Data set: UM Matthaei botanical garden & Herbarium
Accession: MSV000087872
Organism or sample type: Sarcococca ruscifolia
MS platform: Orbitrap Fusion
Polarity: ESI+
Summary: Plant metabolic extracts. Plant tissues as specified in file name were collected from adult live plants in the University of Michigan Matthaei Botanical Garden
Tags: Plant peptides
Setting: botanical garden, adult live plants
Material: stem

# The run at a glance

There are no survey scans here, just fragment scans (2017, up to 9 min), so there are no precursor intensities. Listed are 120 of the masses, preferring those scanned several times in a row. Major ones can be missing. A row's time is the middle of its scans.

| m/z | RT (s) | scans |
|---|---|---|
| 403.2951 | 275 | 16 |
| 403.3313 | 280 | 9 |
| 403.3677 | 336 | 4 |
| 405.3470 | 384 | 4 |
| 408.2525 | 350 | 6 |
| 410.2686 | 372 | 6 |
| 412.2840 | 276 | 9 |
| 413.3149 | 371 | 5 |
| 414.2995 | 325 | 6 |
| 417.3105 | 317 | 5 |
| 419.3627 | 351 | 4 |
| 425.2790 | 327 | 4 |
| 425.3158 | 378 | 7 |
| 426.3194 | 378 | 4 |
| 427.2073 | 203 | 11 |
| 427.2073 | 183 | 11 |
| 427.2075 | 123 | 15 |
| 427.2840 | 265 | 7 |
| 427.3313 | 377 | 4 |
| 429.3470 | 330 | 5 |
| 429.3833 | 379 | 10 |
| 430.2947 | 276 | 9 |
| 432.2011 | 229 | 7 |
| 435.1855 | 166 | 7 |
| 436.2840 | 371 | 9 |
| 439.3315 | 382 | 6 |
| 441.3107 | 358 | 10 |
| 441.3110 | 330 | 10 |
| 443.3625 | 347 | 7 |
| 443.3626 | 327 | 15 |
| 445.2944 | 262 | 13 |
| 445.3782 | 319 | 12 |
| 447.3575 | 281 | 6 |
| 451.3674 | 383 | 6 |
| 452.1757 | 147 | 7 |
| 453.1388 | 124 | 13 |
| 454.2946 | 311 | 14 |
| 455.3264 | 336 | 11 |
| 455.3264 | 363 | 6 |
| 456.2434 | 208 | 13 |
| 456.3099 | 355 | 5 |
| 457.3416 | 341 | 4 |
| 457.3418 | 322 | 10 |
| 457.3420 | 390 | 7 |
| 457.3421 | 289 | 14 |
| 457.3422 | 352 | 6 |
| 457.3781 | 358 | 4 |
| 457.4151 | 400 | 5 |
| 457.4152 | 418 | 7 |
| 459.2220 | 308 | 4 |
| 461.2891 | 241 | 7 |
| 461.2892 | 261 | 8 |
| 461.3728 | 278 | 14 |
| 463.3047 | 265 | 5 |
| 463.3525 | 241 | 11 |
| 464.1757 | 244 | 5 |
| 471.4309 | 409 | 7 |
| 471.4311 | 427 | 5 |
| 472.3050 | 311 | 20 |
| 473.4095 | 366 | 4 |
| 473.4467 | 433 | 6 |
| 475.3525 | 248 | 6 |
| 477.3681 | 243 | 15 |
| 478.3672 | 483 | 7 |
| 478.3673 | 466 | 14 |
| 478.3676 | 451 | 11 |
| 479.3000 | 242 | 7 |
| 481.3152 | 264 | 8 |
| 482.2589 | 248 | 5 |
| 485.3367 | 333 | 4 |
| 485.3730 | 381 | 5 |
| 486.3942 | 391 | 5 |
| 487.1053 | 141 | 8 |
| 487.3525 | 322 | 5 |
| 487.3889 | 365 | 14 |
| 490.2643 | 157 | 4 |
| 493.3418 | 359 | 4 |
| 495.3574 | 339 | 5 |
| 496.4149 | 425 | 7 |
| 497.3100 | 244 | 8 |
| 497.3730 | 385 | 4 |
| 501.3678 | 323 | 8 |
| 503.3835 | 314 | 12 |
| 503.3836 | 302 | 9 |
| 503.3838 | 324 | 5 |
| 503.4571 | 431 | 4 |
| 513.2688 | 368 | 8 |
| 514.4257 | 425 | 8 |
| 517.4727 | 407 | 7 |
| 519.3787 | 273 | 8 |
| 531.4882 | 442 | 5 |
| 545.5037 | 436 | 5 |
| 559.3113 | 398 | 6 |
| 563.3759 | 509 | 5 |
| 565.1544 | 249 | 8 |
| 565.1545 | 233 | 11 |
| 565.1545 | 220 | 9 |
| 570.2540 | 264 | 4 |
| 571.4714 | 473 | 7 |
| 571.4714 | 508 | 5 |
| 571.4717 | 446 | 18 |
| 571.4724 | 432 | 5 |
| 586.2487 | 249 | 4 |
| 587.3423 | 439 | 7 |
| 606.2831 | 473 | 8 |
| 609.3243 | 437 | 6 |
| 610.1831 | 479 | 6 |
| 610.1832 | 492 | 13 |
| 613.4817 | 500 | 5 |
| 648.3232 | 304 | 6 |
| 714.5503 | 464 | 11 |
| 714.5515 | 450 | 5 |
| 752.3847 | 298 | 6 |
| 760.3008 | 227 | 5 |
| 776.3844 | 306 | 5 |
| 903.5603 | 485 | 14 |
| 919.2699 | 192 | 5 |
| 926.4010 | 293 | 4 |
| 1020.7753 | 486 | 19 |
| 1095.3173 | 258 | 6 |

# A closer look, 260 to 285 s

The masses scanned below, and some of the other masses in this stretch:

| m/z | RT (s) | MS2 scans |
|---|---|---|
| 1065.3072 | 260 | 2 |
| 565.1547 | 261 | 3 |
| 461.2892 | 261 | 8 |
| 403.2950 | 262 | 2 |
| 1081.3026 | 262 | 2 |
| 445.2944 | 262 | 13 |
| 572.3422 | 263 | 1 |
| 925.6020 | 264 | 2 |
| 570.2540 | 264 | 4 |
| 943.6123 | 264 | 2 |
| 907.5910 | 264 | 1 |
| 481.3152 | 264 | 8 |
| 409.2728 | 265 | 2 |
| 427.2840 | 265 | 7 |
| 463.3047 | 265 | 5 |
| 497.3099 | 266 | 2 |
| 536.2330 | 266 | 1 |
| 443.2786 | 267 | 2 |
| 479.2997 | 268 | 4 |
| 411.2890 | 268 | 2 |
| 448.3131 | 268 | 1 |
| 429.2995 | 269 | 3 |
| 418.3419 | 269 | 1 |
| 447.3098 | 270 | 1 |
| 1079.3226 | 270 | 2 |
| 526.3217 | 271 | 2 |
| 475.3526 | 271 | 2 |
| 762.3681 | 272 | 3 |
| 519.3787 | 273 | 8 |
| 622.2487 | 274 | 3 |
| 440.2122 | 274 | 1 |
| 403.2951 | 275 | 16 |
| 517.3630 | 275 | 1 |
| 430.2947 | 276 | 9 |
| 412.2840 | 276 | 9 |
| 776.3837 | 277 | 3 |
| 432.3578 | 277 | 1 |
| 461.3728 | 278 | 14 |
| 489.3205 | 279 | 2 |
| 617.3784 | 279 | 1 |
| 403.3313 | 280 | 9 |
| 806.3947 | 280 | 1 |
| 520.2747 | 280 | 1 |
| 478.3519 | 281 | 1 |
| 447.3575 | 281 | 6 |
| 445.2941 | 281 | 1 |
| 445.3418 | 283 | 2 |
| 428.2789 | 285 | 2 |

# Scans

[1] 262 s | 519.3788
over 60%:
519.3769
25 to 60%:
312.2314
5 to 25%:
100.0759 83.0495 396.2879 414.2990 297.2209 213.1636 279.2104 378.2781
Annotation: C30H51N2O5+; most likely C30H50N2O5 as [M+H]+. No structure assigned. Class: Steroids and steroid derivatives.
Peak assignments: 83.0495 C5H7O+; 100.0759 C5H10NO+; 213.1636 C16H21+; 279.2104 C21H27+; 297.2209 C21H29O+; 312.2314 C21H30NO+; 396.2879 C23H40O5+•; 414.2990 C26H40NO3+; 519.3769 precursor

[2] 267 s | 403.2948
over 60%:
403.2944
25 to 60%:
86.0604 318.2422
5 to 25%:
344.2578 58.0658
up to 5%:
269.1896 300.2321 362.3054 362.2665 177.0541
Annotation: Ion formula probably C24H39N2O3+. Class: Steroids and steroid derivatives.
Peak assignments: 58.0658 C3H8N+; 86.0604 C4H8NO+; 269.1896 C19H25O+; 300.2321 C20H30NO+; 318.2422 C20H32NO2+; 344.2578 C22H34NO2+; 403.2944 precursor

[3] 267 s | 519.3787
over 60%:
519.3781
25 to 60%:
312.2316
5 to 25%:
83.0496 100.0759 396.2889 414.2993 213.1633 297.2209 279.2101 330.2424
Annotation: C30H51N2O5+; most likely C30H50N2O5 as [M+H]+. No structure assigned. Class: Steroids and steroid derivatives.
Peak assignments: 83.0496 C5H7O+; 100.0759 C5H10NO+; 213.1633 C16H21+; 279.2101 C21H27+; 297.2209 C21H29O+; 312.2316 C21H30NO+; 330.2424 C21H32NO2+; 414.2993 C26H40NO3+; 519.3781 precursor

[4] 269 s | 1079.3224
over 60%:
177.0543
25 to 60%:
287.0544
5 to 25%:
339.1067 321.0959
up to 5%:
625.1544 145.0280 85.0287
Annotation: C49H59O27+; most likely C49H58O27 as [M+H]+. No structure assigned. Class: Flavonoids.
Peak assignments: 145.0280 C9H5O2+; 177.0543 C10H9O3+; 287.0544 C15H11O6+; 321.0959 C16H17O7+; 339.1067 C16H19O8+; 625.1544 C31H29O14+
Structure candidates for C49H58O27 [M+H]+, most likely first: 0.10 COc1cc(C=CC(=O)OCC2OC(Oc3cc(O)c4c(=O)c(OC5OC(COC6OC(C)C(O)C(O)C6O)C(O)C(O)C5OC5OC(C)C(O)C(O)C5O)c(-c5ccc(O)cc5)oc4c3)C(O)C(O)C2O)ccc1O (in silico); 0.04 COc1cc(C=CC(=O)OCC2OC(OC3C(Oc4c(-c5ccc(O)cc5)oc5cc(OC6OC(C)C(O)C(O)C6O)cc(O)c5c4=O)OC(COC4OC(C)C(O)C(O)C4O)C(O)C3O)C(O)C(O)C2O)ccc1O (in silico); 0.03 COc1cc(C=CC(=O)OCC2OC(Oc3cc(O)c4c(=O)c(OC5OC(COC6OC(C)C(O)C(O)C6O)C(O)C(O)C5O)c(-c5ccc(O)cc5)oc4c3)C(OC3OC(C)C(O)C(O)C3O)C(O)C2O)ccc1O (in silico); 0.83 not listed

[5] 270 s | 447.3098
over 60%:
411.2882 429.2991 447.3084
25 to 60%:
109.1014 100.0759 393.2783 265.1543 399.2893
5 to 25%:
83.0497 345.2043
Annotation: Likely Ecdysone, CC(C(O)CCC(C)(C)O)C1CCC2(O)C3=CC(=O)C4CC(O)C(O)CC4(C)C3CCC12C or a close isomer (C27H44O6, [M+H-H2O]+). Class: Steroids and steroid derivatives.
Peak assignments: 83.0497 C5H7O+; 109.1014 C8H13+; 393.2783 C27H37O2+; 399.2893 C26H39O3+; 411.2882 C27H39O3+; 429.2991 C27H41O4+; 447.3084 precursor
Structure candidates, most likely first: 0.17 Ecdysone, CC(C(O)CCC(C)(C)O)C1CCC2(O)C3=CC(=O)C4CC(O)C(O)CC4(C)C3CCC12C as [M+H-H2O]+; 0.05 CC(C)(O)CCCC(C)(O)C1CCC2(O)C3=CC(=O)C4CC(O)C(O)CC4(C)C3CCC12C as [M+H-H2O]+; 0.04 20,22-didehydrotaxisterone, CC(=CCCC(C)(C)O)C1CCC2(O)C3=CC(=O)C4CC(O)C(O)CC4(C)C3CCC12C as [M+H]+; 0.74 not listed

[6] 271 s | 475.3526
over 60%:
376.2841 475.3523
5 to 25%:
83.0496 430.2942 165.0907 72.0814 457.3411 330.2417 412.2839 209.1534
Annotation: The ion is C28H47N2O4+. Class: Steroids and steroid derivatives.
Peak assignments: 72.0814 C4H10N+; 83.0496 C5H7O+; 165.0907 C10H13O2+; 209.1534 C13H21O2+; 330.2417 C21H32NO2+; 376.2841 C23H38NO3+; 412.2839 C26H38NO3+; 430.2942 C26H40NO4+; 457.3411 C28H45N2O3+; 475.3523 precursor

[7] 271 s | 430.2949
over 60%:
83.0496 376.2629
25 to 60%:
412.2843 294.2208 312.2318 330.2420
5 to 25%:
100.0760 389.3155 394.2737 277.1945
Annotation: C26H40NO4+; most likely C26H39NO4 as [M+H]+. No structure assigned.
Peak assignments: 83.0496 C5H7O+; 100.0760 C5H10NO+; 294.2208 C21H28N+; 312.2318 C21H30NO+; 330.2420 C21H32NO2+; 376.2629 C26H34NO+; 394.2737 C26H36NO2+; 412.2843 C26H38NO3+

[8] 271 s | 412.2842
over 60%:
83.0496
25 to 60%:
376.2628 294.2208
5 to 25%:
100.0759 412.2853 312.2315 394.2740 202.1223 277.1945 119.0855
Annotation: Comes out with scan 7, and together they fit one molecule, C26H39NO4, as [M+H]+ there and [M+H-H2O]+ here. So this ion is probably C26H38NO3+.
Peak assignments: 83.0496 C5H7O+; 100.0759 C5H10NO+; 119.0855 C9H11+; 202.1223 C13H16NO+; 277.1945 C21H25+; 294.2208 C21H28N+; 312.2315 C21H30NO+; 376.2628 C26H34NO+; 394.2740 C26H36NO2+; 412.2853 precursor

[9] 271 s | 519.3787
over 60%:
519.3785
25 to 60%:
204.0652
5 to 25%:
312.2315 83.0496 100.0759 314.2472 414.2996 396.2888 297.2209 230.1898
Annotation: C30H51N2O5+; most likely C30H50N2O5 as [M+H]+. No structure assigned. Class: Steroids and steroid derivatives.
Peak assignments: 83.0496 C5H7O+; 100.0759 C5H10NO+; 204.0652 C11H10NO3+; 230.1898 C16H24N+; 297.2209 C21H29O+; 312.2315 C21H30NO+; 314.2472 C21H32NO+; 414.2996 C26H40NO3+; 519.3785 precursor

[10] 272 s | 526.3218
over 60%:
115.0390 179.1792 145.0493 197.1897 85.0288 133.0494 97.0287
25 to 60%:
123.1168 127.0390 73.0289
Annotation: [M+NH4]+ of C24H44O11; a weak lead is CC(O)CCC1C(C)CC(OC2OC(COC3OCC(O)(CO)C3O)C(O)C(O)C2O)CC1(C)C or something close to it.
Peak assignments: 73.0289 C3H5O2+; 85.0288 C4H5O2+; 97.0287 C5H5O2+; 115.0390 C5H7O3+; 123.1168 C9H15+; 127.0390 C6H7O3+; 133.0494 C5H9O4+; 145.0493 C6H9O4+; 179.1792 C13H23+; 197.1897 C13H25O+

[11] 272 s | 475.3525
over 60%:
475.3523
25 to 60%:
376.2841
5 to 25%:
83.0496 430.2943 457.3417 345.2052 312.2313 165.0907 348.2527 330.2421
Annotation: The ion is C28H47N2O4+. Class: Steroids and steroid derivatives.
Peak assignments: 83.0496 C5H7O+; 165.0907 C10H13O2+; 312.2313 C21H30NO+; 330.2421 C21H32NO2+; 345.2052 C21H29O4+; 348.2527 C21H34NO3+; 376.2841 C23H38NO3+; 430.2943 C26H40NO4+; 457.3417 C28H45N2O3+; 475.3523 precursor

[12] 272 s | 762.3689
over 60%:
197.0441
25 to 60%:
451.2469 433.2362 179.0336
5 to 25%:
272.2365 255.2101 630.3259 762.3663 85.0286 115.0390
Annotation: Mass differences fit C5H8O4 to 630.3259. Small ions: 115.0390 C5H7O3+, 85.0286 C4H5O2+. Formula: undetermined. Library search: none.

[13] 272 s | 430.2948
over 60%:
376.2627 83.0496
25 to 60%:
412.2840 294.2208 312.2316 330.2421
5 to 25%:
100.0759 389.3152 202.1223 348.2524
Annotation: The ion is C26H40NO4+.
Peak assignments: 83.0496 C5H7O+; 100.0759 C5H10NO+; 202.1223 C13H16NO+; 294.2208 C21H28N+; 312.2316 C21H30NO+; 330.2421 C21H32NO2+; 348.2524 C21H34NO3+; 376.2627 C26H34NO+; 412.2840 C26H38NO3+

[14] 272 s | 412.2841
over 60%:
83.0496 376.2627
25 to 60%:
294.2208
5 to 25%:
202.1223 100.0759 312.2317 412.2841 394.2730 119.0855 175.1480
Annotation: Elutes with scan 7, and the two masses fit one molecule, C26H39NO4, as [M+H]+ there and [M+H-H2O]+ here. So this ion is probably C26H38NO3+.
Peak assignments: 83.0496 C5H7O+; 100.0759 C5H10NO+; 119.0855 C9H11+; 175.1480 C13H19+; 202.1223 C13H16NO+; 294.2208 C21H28N+; 312.2317 C21H30NO+; 376.2627 C26H34NO+; 394.2730 C26H36NO2+; 412.2841 precursor

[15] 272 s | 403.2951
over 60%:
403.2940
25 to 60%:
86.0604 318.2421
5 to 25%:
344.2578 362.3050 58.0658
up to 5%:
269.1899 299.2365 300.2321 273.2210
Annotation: Ion C24H39N2O3+; neutral C24H38N2O3, RDBE 7; structure open.
Peak assignments: 58.0658 C3H8N+; 86.0604 C4H8NO+; 269.1899 C19H25O+; 273.2210 C19H29O+; 299.2365 C21H31O+; 300.2321 C20H30NO+; 318.2421 C20H32NO2+; 344.2578 C22H34NO2+; 403.2940 precursor

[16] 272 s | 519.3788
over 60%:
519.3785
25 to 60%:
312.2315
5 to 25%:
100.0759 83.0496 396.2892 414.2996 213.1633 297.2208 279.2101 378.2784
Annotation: C30H51N2O5+; most likely C30H50N2O5 as [M+H]+. No structure assigned. Class: Steroids and steroid derivatives.
Peak assignments: 83.0496 C5H7O+; 100.0759 C5H10NO+; 213.1633 C16H21+; 279.2101 C21H27+; 297.2208 C21H29O+; 312.2315 C21H30NO+; 414.2996 C26H40NO3+; 519.3785 precursor

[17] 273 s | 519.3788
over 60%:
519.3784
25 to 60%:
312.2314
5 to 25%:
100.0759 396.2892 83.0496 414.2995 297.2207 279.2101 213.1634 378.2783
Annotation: C30H51N2O5+; most likely C30H50N2O5 as [M+H]+. No structure assigned. Class: Steroids and steroid derivatives.
Peak assignments: 83.0496 C5H7O+; 100.0759 C5H10NO+; 213.1634 C16H21+; 279.2101 C21H27+; 297.2207 C21H29O+; 312.2314 C21H30NO+; 414.2995 C26H40NO3+; 519.3784 precursor

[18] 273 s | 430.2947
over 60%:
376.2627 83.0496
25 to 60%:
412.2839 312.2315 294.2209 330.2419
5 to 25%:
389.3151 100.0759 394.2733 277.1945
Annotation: The ion is C26H40NO4+.
Peak assignments: 83.0496 C5H7O+; 100.0759 C5H10NO+; 294.2209 C21H28N+; 312.2315 C21H30NO+; 330.2419 C21H32NO2+; 376.2627 C26H34NO+; 394.2733 C26H36NO2+; 412.2839 C26H38NO3+

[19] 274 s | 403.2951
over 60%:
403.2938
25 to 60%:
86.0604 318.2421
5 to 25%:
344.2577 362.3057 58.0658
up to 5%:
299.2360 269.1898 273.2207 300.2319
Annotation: Ion formula probably C24H39N2O3+.
Peak assignments: 58.0658 C3H8N+; 86.0604 C4H8NO+; 269.1898 C19H25O+; 273.2207 C19H29O+; 299.2360 C21H31O+; 300.2319 C20H30NO+; 318.2421 C20H32NO2+; 344.2577 C22H34NO2+; 403.2938 precursor

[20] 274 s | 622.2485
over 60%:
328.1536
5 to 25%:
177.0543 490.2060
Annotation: C30H40NO13+; most likely C30H39NO13 as [M+H]+. No structure assigned. Class: Cinnamic acids and derivatives.
Peak assignments: 177.0543 C10H9O3+; 328.1536 C19H22NO4+; 490.2060 C25H32NO9+

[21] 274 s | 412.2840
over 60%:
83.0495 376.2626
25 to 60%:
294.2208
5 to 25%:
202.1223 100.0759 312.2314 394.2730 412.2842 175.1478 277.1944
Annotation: Elutes with scan 7, and together they fit one molecule, C26H39NO4, as [M+H]+ there and [M+H-H2O]+ here. So this ion is probably C26H38NO3+.
Peak assignments: 83.0495 C5H7O+; 100.0759 C5H10NO+; 175.1478 C13H19+; 202.1223 C13H16NO+; 277.1944 C21H25+; 294.2208 C21H28N+; 312.2314 C21H30NO+; 376.2626 C26H34NO+; 394.2730 C26H36NO2+; 412.2842 precursor

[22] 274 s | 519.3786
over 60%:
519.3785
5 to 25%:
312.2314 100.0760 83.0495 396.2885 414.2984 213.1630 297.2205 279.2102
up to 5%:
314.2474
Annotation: C30H51N2O5+; most likely C30H50N2O5 as [M+H]+. No structure assigned. Class: Steroids and steroid derivatives.
Peak assignments: 83.0495 C5H7O+; 100.0760 C5H10NO+; 213.1630 C16H21+; 279.2102 C21H27+; 297.2205 C21H29O+; 312.2314 C21H30NO+; 314.2474 C21H32NO+; 519.3785 precursor

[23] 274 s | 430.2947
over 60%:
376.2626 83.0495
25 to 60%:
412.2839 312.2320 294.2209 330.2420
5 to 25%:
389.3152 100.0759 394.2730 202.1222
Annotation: The ion is C26H40NO4+.
Peak assignments: 83.0495 C5H7O+; 100.0759 C5H10NO+; 202.1222 C13H16NO+; 294.2209 C21H28N+; 312.2320 C21H30NO+; 330.2420 C21H32NO2+; 376.2626 C26H34NO+; 394.2730 C26H36NO2+; 412.2839 C26H38NO3+

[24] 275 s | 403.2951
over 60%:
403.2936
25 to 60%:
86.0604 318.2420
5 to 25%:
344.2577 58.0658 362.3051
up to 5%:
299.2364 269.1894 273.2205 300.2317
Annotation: Level 4: C24H38N2O3 | [M+H]+.
Peak assignments: 58.0658 C3H8N+; 86.0604 C4H8NO+; 269.1894 C19H25O+; 273.2205 C19H29O+; 299.2364 C21H31O+; 300.2317 C20H30NO+; 318.2420 C20H32NO2+; 344.2577 C22H34NO2+; 403.2936 precursor

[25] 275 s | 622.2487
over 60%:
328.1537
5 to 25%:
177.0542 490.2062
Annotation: C30H40NO13+; most likely C30H39NO13 as [M+H]+. No structure assigned. Class: Cinnamic acids and derivatives.
Peak assignments: 177.0542 C10H9O3+; 328.1537 C19H22NO4+; 490.2062 C25H32NO9+

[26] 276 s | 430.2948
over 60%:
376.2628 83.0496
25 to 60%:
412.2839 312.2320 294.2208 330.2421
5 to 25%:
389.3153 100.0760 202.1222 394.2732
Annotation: The ion is C26H40NO4+.
Peak assignments: 83.0496 C5H7O+; 100.0760 C5H10NO+; 202.1222 C13H16NO+; 294.2208 C21H28N+; 312.2320 C21H30NO+; 330.2421 C21H32NO2+; 376.2628 C26H34NO+; 394.2732 C26H36NO2+; 412.2839 C26H38NO3+

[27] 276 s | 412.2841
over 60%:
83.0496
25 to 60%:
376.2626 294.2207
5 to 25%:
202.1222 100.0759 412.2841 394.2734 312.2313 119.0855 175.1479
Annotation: Elutes with scan 7, and the two masses fit one molecule, C26H39NO4, as [M+H]+ there and [M+H-H2O]+ here. The ion is then C26H38NO3+.
Peak assignments: 83.0496 C5H7O+; 100.0759 C5H10NO+; 119.0855 C9H11+; 175.1479 C13H19+; 202.1222 C13H16NO+; 294.2207 C21H28N+; 312.2313 C21H30NO+; 376.2626 C26H34NO+; 394.2734 C26H36NO2+; 412.2841 precursor

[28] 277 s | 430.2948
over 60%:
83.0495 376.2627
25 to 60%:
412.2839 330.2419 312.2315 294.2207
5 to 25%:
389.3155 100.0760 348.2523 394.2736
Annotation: The ion is C26H40NO4+.
Peak assignments: 83.0495 C5H7O+; 100.0760 C5H10NO+; 294.2207 C21H28N+; 312.2315 C21H30NO+; 330.2419 C21H32NO2+; 348.2523 C21H34NO3+; 376.2627 C26H34NO+; 394.2736 C26H36NO2+; 412.2839 C26H38NO3+

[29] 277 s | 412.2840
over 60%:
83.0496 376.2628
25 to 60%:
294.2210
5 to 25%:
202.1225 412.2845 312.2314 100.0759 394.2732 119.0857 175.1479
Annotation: Appears at about the same time as scan 7, and the two masses fit one molecule, C26H39NO4, as [M+H]+ there and [M+H-H2O]+ here. That would make the ion C26H38NO3+.
Peak assignments: 83.0496 C5H7O+; 100.0759 C5H10NO+; 119.0857 C9H11+; 175.1479 C13H19+; 202.1225 C13H16NO+; 294.2210 C21H28N+; 312.2314 C21H30NO+; 376.2628 C26H34NO+; 394.2732 C26H36NO2+; 412.2845 precursor

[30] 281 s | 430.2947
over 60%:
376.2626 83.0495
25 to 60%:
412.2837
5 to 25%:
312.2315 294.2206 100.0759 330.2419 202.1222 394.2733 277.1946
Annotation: The ion is C26H40NO4+.
Peak assignments: 83.0495 C5H7O+; 100.0759 C5H10NO+; 202.1222 C13H16NO+; 294.2206 C21H28N+; 312.2315 C21H30NO+; 330.2419 C21H32NO2+; 376.2626 C26H34NO+; 394.2733 C26H36NO2+; 412.2837 C26H38NO3+

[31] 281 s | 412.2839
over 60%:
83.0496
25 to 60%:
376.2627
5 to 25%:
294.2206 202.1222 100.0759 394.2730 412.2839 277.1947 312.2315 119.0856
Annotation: Comes out with scan 7, and the two masses fit one molecule, C26H39NO4, as [M+H]+ there and [M+H-H2O]+ here. The ion is then C26H38NO3+.
Peak assignments: 83.0496 C5H7O+; 100.0759 C5H10NO+; 119.0856 C9H11+; 202.1222 C13H16NO+; 277.1947 C21H25+; 294.2206 C21H28N+; 312.2315 C21H30NO+; 376.2627 C26H34NO+; 394.2730 C26H36NO2+; 412.2839 precursor

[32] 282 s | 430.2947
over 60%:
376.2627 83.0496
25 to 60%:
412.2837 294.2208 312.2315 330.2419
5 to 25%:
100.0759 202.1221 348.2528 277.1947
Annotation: The ion is C26H40NO4+.
Peak assignments: 83.0496 C5H7O+; 100.0759 C5H10NO+; 202.1221 C13H16NO+; 294.2208 C21H28N+; 312.2315 C21H30NO+; 330.2419 C21H32NO2+; 348.2528 C21H34NO3+; 376.2627 C26H34NO+; 412.2837 C26H38NO3+

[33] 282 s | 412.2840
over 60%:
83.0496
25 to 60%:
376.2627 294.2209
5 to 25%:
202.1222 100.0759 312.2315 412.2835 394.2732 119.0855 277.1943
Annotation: Appears at about the same time as scan 7, and together they fit one molecule, C26H39NO4, as [M+H]+ there and [M+H-H2O]+ here. The ion is then C26H38NO3+.
Peak assignments: 83.0496 C5H7O+; 100.0759 C5H10NO+; 119.0855 C9H11+; 202.1222 C13H16NO+; 277.1943 C21H25+; 294.2209 C21H28N+; 312.2315 C21H30NO+; 376.2627 C26H34NO+; 394.2732 C26H36NO2+; 412.2835 precursor

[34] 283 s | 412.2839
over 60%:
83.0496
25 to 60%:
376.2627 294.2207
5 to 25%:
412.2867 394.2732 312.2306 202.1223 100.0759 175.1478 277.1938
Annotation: Comes out with scan 7, and the two masses fit one molecule, C26H39NO4, as [M+H]+ there and [M+H-H2O]+ here. The ion is then C26H38NO3+.
Peak assignments: 83.0496 C5H7O+; 100.0759 C5H10NO+; 175.1478 C13H19+; 202.1223 C13H16NO+; 294.2207 C21H28N+; 376.2627 C26H34NO+; 394.2732 C26H36NO2+; 412.2867 precursor

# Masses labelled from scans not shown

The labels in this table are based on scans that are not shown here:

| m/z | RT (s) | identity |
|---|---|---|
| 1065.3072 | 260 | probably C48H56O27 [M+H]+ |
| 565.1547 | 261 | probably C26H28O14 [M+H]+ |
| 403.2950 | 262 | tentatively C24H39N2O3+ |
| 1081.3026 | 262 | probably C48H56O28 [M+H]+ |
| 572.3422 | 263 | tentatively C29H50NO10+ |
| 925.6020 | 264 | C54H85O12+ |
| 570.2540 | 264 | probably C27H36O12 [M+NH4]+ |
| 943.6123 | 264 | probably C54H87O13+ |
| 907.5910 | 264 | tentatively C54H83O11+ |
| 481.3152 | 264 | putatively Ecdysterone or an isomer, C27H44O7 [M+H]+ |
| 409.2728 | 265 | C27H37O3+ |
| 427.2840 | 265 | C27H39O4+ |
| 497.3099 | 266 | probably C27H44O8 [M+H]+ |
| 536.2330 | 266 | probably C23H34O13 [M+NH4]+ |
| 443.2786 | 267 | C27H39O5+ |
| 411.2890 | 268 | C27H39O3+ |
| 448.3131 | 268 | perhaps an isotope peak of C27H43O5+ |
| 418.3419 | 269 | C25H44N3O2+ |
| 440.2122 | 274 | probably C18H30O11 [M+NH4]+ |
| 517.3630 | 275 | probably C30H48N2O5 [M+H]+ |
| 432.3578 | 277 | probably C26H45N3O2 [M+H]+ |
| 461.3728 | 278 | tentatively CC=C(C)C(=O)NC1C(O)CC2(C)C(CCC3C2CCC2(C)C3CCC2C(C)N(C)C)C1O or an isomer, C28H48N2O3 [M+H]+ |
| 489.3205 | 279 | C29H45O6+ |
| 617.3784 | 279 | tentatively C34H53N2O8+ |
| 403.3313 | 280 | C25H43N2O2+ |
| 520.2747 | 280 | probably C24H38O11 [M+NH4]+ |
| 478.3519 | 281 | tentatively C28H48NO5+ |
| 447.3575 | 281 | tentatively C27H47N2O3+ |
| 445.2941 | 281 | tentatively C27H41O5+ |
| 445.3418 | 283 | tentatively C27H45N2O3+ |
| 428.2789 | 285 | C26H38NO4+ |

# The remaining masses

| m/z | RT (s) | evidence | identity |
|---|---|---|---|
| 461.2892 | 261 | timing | probably [M+H-2H2O]+ of the molecule that gives 497.3099 (C27H44O8) |
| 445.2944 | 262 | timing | probably [M+H-2H2O]+ of the molecule that gives 481.3152 (putatively Ecdysterone or an isomer) |
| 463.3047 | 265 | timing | probably [M+H-H2O]+ of the molecule that gives 481.3152 (putatively Ecdysterone or an isomer) |
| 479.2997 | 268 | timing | probably [M+H-H2O]+ of the molecule that gives 497.3099 (C27H44O8) |
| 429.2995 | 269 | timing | probably [M+H-2H2O]+ of the molecule that gives 447.3098 (likely Ecdysone or an isomer) |
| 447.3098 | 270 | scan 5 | likely Ecdysone or an isomer, C27H44O6 [M+H-H2O]+ |
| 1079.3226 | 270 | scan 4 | probably C49H58O27 [M+H]+ |
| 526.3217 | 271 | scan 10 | tentatively CC(O)CCC1C(C)CC(OC2OC(COC3OCC(O)(CO)C3O)C(O)C(O)C2O)CC1(C)C or an isomer, C24H44O11 [M+NH4]+ |
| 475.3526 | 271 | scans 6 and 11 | C28H47N2O4+ |
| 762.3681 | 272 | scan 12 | unknown |
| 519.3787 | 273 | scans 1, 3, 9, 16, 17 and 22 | probably C30H50N2O5 [M+H]+ |
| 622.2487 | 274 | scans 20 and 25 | probably C30H39NO13 [M+H]+ |
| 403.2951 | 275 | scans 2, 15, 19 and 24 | probably C24H38N2O3 [M+H]+ |
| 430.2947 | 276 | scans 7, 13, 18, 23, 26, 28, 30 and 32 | probably C26H39NO4 [M+H]+ |
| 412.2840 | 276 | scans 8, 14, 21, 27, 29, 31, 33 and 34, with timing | probably [M+H-H2O]+ of the molecule that gives 430.2947 (C26H39NO4) |
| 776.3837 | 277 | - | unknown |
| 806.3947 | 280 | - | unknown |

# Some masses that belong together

- At 264 s, 3 masses probably come from one molecule, putatively Ecdysterone or an isomer (C27H44O7): 481.3152 [M+H]+, 463.3047 [M+H-H2O]+ and 445.2944 [M+H-2H2O]+.
- At 266 s, 3 masses probably come from one molecule, C27H44O8: 497.3099 [M+H]+, 479.2997 [M+H-H2O]+ and 461.2892 [M+H-2H2O]+.
- At 270 s, 2 masses probably come from one molecule, likely Ecdysone or an isomer (C27H44O6): 447.3098 [M+H-H2O]+ and 429.2995 [M+H-2H2O]+.
- At 276 s, 2 masses probably come from one molecule, C26H39NO4: 430.2947 [M+H]+ and 412.2840 [M+H-H2O]+.